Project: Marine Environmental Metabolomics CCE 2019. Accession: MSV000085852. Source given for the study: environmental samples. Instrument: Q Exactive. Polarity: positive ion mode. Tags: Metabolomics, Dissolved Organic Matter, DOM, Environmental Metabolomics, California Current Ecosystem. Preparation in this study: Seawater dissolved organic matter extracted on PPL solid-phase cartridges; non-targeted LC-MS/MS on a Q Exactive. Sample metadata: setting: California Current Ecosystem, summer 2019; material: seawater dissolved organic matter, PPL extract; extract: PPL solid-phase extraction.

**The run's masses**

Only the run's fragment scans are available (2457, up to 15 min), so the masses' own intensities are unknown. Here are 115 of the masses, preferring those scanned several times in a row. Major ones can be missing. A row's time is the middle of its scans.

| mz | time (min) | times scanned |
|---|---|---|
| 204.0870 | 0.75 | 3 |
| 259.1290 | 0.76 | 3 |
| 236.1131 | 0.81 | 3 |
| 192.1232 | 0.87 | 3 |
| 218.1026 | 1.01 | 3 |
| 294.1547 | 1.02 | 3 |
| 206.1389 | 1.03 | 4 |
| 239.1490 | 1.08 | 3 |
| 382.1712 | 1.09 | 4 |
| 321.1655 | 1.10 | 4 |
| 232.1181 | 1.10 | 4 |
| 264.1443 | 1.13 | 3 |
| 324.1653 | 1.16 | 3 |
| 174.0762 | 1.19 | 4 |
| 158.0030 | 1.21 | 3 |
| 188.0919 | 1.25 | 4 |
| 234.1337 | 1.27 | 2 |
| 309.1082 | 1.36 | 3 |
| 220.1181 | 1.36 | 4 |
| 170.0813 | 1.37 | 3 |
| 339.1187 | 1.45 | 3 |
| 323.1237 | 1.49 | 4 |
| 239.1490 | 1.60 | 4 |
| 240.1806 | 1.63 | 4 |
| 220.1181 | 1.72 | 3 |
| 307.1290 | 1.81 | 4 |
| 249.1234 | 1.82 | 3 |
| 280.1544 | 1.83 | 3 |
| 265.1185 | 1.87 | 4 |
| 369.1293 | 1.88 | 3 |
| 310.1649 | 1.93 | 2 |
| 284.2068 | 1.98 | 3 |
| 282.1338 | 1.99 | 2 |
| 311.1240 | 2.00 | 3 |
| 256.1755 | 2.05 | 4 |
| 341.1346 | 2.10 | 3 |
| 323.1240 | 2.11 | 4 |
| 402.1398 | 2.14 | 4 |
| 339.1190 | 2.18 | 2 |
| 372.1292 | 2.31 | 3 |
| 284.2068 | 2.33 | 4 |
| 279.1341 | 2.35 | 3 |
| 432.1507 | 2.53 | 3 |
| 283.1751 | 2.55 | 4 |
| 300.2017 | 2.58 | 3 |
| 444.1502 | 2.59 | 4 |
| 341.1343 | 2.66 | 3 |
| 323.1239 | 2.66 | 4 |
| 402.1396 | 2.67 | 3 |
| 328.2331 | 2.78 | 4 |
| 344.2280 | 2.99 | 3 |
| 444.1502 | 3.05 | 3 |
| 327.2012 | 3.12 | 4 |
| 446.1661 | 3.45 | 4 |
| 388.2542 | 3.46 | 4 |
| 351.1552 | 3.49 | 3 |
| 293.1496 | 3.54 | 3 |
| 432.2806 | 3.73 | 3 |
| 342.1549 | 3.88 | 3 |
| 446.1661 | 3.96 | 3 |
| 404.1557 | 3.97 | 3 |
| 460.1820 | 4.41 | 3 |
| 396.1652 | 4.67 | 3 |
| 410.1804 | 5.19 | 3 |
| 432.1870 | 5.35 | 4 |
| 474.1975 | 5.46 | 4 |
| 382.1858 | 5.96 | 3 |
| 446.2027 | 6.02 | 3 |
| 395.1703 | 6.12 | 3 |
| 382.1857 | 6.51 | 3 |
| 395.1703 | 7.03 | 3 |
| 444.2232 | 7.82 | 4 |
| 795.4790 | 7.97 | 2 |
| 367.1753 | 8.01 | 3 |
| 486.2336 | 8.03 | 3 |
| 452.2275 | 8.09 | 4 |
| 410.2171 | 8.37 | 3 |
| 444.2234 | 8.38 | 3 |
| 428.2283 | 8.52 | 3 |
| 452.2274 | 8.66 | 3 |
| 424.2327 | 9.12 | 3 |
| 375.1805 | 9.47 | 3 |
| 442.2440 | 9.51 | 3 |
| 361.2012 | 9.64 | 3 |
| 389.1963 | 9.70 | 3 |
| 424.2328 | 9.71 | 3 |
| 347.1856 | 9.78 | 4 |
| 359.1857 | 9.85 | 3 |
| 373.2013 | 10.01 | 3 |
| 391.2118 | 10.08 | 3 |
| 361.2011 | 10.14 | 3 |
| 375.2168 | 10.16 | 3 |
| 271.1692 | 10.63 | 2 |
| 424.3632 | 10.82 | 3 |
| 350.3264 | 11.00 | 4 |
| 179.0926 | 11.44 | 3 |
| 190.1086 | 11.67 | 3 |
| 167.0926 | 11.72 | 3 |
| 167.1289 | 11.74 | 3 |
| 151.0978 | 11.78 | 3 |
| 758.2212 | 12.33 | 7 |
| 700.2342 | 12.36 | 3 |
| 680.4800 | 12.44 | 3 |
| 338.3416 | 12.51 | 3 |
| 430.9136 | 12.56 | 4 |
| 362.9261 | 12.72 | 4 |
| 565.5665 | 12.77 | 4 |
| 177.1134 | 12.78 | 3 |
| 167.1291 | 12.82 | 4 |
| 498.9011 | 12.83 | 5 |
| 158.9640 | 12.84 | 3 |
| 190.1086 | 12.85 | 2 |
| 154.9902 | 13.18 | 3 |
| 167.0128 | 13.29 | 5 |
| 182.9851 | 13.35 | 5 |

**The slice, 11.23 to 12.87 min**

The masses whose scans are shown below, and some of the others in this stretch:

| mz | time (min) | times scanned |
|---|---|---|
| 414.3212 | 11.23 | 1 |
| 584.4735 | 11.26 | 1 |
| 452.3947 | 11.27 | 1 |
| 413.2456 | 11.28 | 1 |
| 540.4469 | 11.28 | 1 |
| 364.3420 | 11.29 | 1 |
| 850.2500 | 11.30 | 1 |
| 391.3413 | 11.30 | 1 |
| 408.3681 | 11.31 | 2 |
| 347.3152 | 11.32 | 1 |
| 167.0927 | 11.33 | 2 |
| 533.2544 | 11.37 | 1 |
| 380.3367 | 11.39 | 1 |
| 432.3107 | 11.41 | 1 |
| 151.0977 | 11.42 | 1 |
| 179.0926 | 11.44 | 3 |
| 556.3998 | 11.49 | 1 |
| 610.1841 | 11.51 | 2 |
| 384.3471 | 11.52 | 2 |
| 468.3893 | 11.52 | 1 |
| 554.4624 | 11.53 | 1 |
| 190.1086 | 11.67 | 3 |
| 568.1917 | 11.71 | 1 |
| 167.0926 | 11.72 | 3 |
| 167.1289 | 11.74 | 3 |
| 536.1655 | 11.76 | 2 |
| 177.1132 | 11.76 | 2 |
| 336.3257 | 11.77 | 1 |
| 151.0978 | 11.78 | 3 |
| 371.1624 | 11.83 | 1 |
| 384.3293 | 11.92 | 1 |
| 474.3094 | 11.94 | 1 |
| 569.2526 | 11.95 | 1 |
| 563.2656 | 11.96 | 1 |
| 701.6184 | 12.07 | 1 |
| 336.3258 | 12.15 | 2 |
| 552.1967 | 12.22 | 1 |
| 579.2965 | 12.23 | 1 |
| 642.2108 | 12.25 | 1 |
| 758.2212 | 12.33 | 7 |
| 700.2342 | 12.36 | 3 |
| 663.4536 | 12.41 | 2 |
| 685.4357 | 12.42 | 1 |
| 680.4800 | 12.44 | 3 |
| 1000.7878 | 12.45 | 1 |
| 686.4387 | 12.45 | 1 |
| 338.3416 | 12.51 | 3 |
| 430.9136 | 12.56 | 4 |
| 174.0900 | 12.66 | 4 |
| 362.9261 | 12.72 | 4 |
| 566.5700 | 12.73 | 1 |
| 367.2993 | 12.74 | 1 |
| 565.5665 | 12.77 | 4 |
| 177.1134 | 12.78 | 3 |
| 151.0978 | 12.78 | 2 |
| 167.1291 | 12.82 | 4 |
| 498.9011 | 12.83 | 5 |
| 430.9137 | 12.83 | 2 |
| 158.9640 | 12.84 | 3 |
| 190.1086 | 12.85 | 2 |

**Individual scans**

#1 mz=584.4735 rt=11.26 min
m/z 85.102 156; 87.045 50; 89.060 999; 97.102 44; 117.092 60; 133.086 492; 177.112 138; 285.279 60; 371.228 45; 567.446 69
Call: [M+NH4]+ of C30H62O9; a weak lead is CCCCCCCCCCCCCCOCCOCCOCCOCCOCCOCCOCCOCCO or something close to it. (p = 0.65) Class: Organooxygen compounds.

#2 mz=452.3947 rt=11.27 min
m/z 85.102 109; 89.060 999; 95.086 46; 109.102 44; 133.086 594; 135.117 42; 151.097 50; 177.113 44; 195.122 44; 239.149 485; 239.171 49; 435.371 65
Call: [M+NH4]+ of C24H50O6; probably CCCCCCCCCCCCCCOCCOCCOCCOCCOCCO or a near isomer. (p = 0.74) Class: Organooxygen compounds.

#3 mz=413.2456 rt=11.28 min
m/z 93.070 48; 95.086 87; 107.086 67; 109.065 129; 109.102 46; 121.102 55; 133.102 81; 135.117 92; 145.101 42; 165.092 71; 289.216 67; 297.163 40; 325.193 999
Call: Small ions: 135.117 C10H15+, 133.102 C10H13+, 109.065 C7H9O+, 107.086 C8H11+, 95.086 C7H11+. Candidate ion formulas, none certain: C22H38O5P+ 0.48.

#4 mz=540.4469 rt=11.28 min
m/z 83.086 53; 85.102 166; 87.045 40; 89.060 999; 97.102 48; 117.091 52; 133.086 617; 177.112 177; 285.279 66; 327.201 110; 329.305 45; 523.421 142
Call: Neutral losses: NH3 to 523.421. [M+NH4]+ of C28H58O8; a weak lead is CCCCCCCCCCCCCCOCCOCCOCCOCCOCCOCCOCCO or something close to it. (p = 0.53) Class: Organooxygen compounds.

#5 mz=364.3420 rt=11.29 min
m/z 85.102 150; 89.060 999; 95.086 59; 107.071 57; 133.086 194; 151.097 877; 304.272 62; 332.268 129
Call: [M+NH4]+ of C20H42O4; a weak lead is 2-[2-(2-tetradecoxyethoxy)ethoxy]ethanol, CCCCCCCCCCCCCCOCCOCCOCCO or something close to it. (p = 0.59)

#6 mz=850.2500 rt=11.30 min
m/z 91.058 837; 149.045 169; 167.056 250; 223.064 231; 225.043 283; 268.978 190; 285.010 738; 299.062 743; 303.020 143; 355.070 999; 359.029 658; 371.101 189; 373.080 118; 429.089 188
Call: Reads as siloxane background ion. (p = 0.95)

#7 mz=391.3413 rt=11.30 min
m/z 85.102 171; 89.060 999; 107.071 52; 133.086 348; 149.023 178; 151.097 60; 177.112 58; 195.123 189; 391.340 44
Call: [M+H]+ of C22H46O5; probably 2-[2-[2-(2-tetradecoxyethoxy)ethoxy]ethoxy]ethanol, CCCCCCCCCCCCCCOCCOCCOCCOCCO or a near isomer. (p = 0.70) Class: Organooxygen compounds.

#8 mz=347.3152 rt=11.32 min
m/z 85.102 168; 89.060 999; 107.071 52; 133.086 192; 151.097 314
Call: Comes out with scan 5, and together they fit one molecule, C20H42O4, as [M+NH4]+ there and [M+H]+ here. [M+H]+ of C20H42O4; probably 2-[2-(2-tetradecoxyethoxy)ethoxy]ethanol, CCCCCCCCCCCCCCOCCOCCOCCO or a near isomer. (p = 0.72) Class: Organooxygen compounds.

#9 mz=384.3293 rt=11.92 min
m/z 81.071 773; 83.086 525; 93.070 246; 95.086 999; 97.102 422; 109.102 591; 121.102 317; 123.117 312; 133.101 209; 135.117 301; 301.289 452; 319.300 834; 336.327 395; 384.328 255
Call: Neutral losses: CH4S to 336.327. Ion C23H46NOS+, likely [M+H]+ of C23H45NOS; structure open. (p = 0.85)

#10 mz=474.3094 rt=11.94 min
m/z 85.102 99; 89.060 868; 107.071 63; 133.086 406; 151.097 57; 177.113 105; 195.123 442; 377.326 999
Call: [M+NH4]+ of C21H44O8S; a weak lead is CCCCCCCCCCCCCOCCOCCOCCOCCOS(=O)(=O)O or something close to it. (p = 0.63) Class: Organic sulfuric acids and derivatives.

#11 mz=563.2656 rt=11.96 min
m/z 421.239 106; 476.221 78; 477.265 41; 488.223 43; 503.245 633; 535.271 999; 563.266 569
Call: Neutral losses: CO to 535.271. Tentative composition C34H35N4O4+. (p = 0.82). Class: Tetrapyrroles and derivatives.
Candidates for C34H34N4O4 [M+H]+, with the chance of each:
C=CC1=C(C)c2cc3[nH]c(cc4nc(cc5[nH]c(cc1n2)c(C)c5CCC(=O)O)C(CCOC=O)=C4C)c(C)c3C=C, p=0.20
none of these, p=0.80

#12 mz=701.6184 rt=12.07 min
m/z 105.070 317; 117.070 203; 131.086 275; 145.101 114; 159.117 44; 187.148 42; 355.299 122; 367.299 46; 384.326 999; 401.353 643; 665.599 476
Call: Neutral losses: 2 H2O to 665.599. [M+H]+ of C44H80N2O4; a weak lead is CCCCCCC(O)CCCCCCCCCCC(=O)NCc1cccc(CNC(=O)CCCCCCCCCCC(O)CCCCCC)c1 or something close to it. (p = 0.53) Class: Fatty Acyls.

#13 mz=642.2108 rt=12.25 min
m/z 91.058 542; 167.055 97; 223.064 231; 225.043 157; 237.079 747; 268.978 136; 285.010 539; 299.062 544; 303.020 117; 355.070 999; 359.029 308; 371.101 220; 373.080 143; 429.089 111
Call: Reads as siloxane background ion. (p = 0.95)

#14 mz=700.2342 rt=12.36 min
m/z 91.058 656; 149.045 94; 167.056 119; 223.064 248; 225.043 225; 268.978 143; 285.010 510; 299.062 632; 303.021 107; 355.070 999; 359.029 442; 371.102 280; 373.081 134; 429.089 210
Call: Reads as siloxane background ion. (p = 0.95)

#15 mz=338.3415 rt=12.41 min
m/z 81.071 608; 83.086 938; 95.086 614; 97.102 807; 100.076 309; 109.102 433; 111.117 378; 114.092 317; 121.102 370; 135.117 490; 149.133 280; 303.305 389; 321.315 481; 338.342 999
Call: Neutral losses: NH3 to 321.315, H2O + NH3 to 303.305. Ion C22H44NO+, likely [M+H]+ of C22H43NO; structure open. (p = 0.98) Class: Fatty Acyls.

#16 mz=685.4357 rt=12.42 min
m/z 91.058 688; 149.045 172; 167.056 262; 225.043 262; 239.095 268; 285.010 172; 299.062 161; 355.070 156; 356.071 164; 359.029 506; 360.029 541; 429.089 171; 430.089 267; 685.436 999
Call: Reads as siloxane background ion. This scan alone may not settle the call. (p = 0.93)

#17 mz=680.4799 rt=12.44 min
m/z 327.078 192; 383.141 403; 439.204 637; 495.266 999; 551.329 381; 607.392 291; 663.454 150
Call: Neutral losses: NH3 to 663.454. Likely Tris(2,4-di-tert-butylphenyl)phosphate, CC(C)(C)c1ccc(OP(=O)(Oc2ccc(C(C)(C)C)cc2C(C)(C)C)Oc2ccc(C(C)(C)C)cc2C(C)(C)C)c(C(C)(C)C)c1 (C42H63O4P, [M+NH4]+). (p = 0.84). Class: Organic phosphoric acids and derivatives.
Candidates for C42H63O4P [M+NH4]+, with the chance of each:
Tris(2,4-di-tert-butylphenyl)phosphate, CC(C)(C)c1ccc(OP(=O)(Oc2ccc(C(C)(C)C)cc2C(C)(C)C)Oc2ccc(C(C)(C)C)cc2C(C)(C)C)c(C(C)(C)C)c1, p=0.84
none of these, p=0.16

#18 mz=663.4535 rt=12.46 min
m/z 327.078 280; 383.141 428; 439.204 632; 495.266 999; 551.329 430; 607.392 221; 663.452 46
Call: Elutes with scan 17, and together they fit one molecule, C42H63O4P, as [M+NH4]+ there and [M+H]+ here. Without that clue: Neutral losses: C4H8 to 607.392. Candidate ion formulas, none certain: C42H64O4P+ 0.55; C44H59N2O3+ 0.13. The first would be C42H63O4P as [M+H]+.

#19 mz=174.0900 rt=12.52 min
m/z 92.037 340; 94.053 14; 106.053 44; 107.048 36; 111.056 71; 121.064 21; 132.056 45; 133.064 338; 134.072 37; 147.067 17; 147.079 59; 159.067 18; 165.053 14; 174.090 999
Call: Neutral losses: HCN to 147.079. Small ions: 134.072 C7H8N3+, 132.056 C7H6N3+.

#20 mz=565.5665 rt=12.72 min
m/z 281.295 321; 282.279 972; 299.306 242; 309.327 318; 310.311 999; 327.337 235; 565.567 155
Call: [M+H]+ of C36H72N2O2; probably N-[2-(hexadecanoylamino)ethyl]octadecanamide, CCCCCCCCCCCCCCCCCC(=O)NCCNC(=O)CCCCCCCCCCCCCCC or a near isomer. (p = 0.73) Class: Fatty Acyls.

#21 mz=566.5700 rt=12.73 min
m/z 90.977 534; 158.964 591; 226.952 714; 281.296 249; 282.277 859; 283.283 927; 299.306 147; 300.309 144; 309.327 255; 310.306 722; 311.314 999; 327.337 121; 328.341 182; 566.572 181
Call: Ion formula C36H73N2O2+; adduct and structure open. The selected precursor is its M+1 isotope peak.

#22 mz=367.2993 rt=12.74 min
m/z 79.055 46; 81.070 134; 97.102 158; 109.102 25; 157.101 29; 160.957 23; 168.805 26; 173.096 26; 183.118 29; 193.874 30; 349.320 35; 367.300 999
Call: Tentative composition C26H39O+. (p = 0.60).
Candidates for C26H38O [M+H]+, with the chance of each:
24nor-cholesta-1,4,22-trien-3-one, CC(C)C=CC(C)C1CCC2C3CCC4=CC(=O)C=CC4(C)C3CCC12C, p=0.39
none of these, p=0.61

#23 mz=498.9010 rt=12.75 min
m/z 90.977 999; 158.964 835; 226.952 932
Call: Reads as salt cluster ion. (p = 0.96)

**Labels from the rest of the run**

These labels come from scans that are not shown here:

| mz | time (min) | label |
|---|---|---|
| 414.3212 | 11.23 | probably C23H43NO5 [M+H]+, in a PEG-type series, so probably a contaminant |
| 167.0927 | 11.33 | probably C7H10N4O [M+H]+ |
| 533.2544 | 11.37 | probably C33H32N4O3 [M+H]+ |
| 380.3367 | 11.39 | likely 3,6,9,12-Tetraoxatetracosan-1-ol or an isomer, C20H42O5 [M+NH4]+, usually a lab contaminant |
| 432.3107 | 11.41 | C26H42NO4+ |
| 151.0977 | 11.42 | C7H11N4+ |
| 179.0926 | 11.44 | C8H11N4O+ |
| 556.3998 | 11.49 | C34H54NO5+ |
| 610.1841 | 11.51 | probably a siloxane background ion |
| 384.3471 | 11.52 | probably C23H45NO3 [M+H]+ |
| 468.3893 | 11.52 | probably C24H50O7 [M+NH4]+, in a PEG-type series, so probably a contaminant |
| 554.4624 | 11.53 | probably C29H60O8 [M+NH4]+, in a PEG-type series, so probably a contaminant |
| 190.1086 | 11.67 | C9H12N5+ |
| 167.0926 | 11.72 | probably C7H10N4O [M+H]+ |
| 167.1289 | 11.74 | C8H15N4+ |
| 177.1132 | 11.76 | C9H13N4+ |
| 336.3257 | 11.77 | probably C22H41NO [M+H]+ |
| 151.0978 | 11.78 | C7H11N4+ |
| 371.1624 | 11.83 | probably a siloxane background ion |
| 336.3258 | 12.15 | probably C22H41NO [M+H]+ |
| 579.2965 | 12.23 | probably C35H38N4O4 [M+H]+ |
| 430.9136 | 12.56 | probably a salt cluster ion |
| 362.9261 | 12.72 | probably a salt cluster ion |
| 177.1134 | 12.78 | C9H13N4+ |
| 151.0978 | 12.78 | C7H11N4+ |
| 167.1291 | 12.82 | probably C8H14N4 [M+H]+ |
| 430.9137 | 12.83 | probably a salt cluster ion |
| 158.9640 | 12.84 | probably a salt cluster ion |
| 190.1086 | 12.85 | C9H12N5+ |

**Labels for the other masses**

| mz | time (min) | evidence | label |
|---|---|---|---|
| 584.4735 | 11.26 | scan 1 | tentatively CCCCCCCCCCCCCCOCCOCCOCCOCCOCCOCCOCCOCCO or an isomer, C30H62O9 [M+NH4]+, usually a lab contaminant |
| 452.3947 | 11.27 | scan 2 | likely CCCCCCCCCCCCCCOCCOCCOCCOCCOCCO or an isomer, C24H50O6 [M+NH4]+, usually a lab contaminant |
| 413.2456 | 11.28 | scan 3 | no label |
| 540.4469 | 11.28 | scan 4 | tentatively CCCCCCCCCCCCCCOCCOCCOCCOCCOCCOCCOCCO or an isomer, C28H58O8 [M+NH4]+, usually a lab contaminant |
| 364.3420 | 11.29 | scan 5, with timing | probably [M+NH4]+ of the molecule that gives 347.3152 (likely 2-[2-(2-tetradecoxyethoxy)ethoxy]ethanol or an isomer), usually a lab contaminant |
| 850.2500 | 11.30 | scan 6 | probably a siloxane background ion |
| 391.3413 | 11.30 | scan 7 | likely 2-[2-[2-(2-tetradecoxyethoxy)ethoxy]ethoxy]ethanol or an isomer, C22H46O5 [M+H]+, usually a lab contaminant |
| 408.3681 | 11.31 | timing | probably [M+NH4]+ of the molecule that gives 391.3413 (C22H46O5), usually a lab contaminant |
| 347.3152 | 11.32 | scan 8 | likely 2-[2-(2-tetradecoxyethoxy)ethoxy]ethanol or an isomer, C20H42O4 [M+H]+, usually a lab contaminant |
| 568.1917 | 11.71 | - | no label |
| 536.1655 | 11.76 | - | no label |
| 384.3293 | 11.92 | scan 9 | probably C23H45NOS [M+H]+ |
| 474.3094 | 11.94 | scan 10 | tentatively CCCCCCCCCCCCCOCCOCCOCCOCCOS(=O)(=O)O or an isomer, C21H44O8S [M+NH4]+, usually a lab contaminant |
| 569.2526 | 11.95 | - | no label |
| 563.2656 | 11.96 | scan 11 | tentatively C34H35N4O4+ |
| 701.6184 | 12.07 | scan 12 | tentatively CCCCCCC(O)CCCCCCCCCCC(=O)NCc1cccc(CNC(=O)CCCCCCCCCCC(O)CCCCCC)c1 or an isomer, C44H80N2O4 [M+H]+, usually a lab contaminant |
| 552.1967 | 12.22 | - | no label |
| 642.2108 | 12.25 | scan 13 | probably a siloxane background ion |
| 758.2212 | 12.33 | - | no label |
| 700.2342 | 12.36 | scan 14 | probably a siloxane background ion |
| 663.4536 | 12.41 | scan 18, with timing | probably [M+H]+ of the molecule that gives 680.4800 (likely Tris(2,4-di-tert-butylphenyl)phosphate), usually a lab contaminant |
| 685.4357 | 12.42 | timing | probably [M+Na]+ of the molecule that gives 680.4800 (likely Tris(2,4-di-tert-butylphenyl)phosphate), usually a lab contaminant |
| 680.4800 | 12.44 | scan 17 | likely Tris(2,4-di-tert-butylphenyl)phosphate, C42H63O4P [M+NH4]+, usually a lab contaminant |
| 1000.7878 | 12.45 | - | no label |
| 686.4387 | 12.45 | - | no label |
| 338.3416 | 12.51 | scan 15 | probably C22H43NO [M+H]+ |
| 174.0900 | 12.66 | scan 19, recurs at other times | no label (perhaps background, or a peak's tail) |
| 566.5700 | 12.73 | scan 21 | perhaps an isotope peak of C36H73N2O2+ |
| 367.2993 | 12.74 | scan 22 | tentatively C26H39O+ |
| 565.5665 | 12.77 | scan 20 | likely N-[2-(hexadecanoylamino)ethyl]octadecanamide or an isomer, C36H72N2O2 [M+H]+, usually a lab contaminant |
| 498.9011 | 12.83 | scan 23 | probably a salt cluster ion |

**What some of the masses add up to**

- At 11.30 min, 2 masses probably come from one molecule, likely 2-[2-[2-(2-tetradecoxyethoxy)ethoxy]ethoxy]ethanol or an isomer (C22H46O5), usually a lab contaminant: 391.3413 [M+H]+ and 408.3681 [M+NH4]+.
- At 11.32 min, 2 masses probably come from one molecule, likely 2-[2-(2-tetradecoxyethoxy)ethoxy]ethanol or an isomer (C20H42O4), usually a lab contaminant: 347.3152 [M+H]+ and 364.3420 [M+NH4]+.
- At 12.44 min, 3 masses probably come from one molecule, likely Tris(2,4-di-tert-butylphenyl)phosphate (C42H63O4P), usually a lab contaminant: 680.4800 [M+NH4]+, 663.4536 [M+H]+ and 685.4357 [M+Na]+.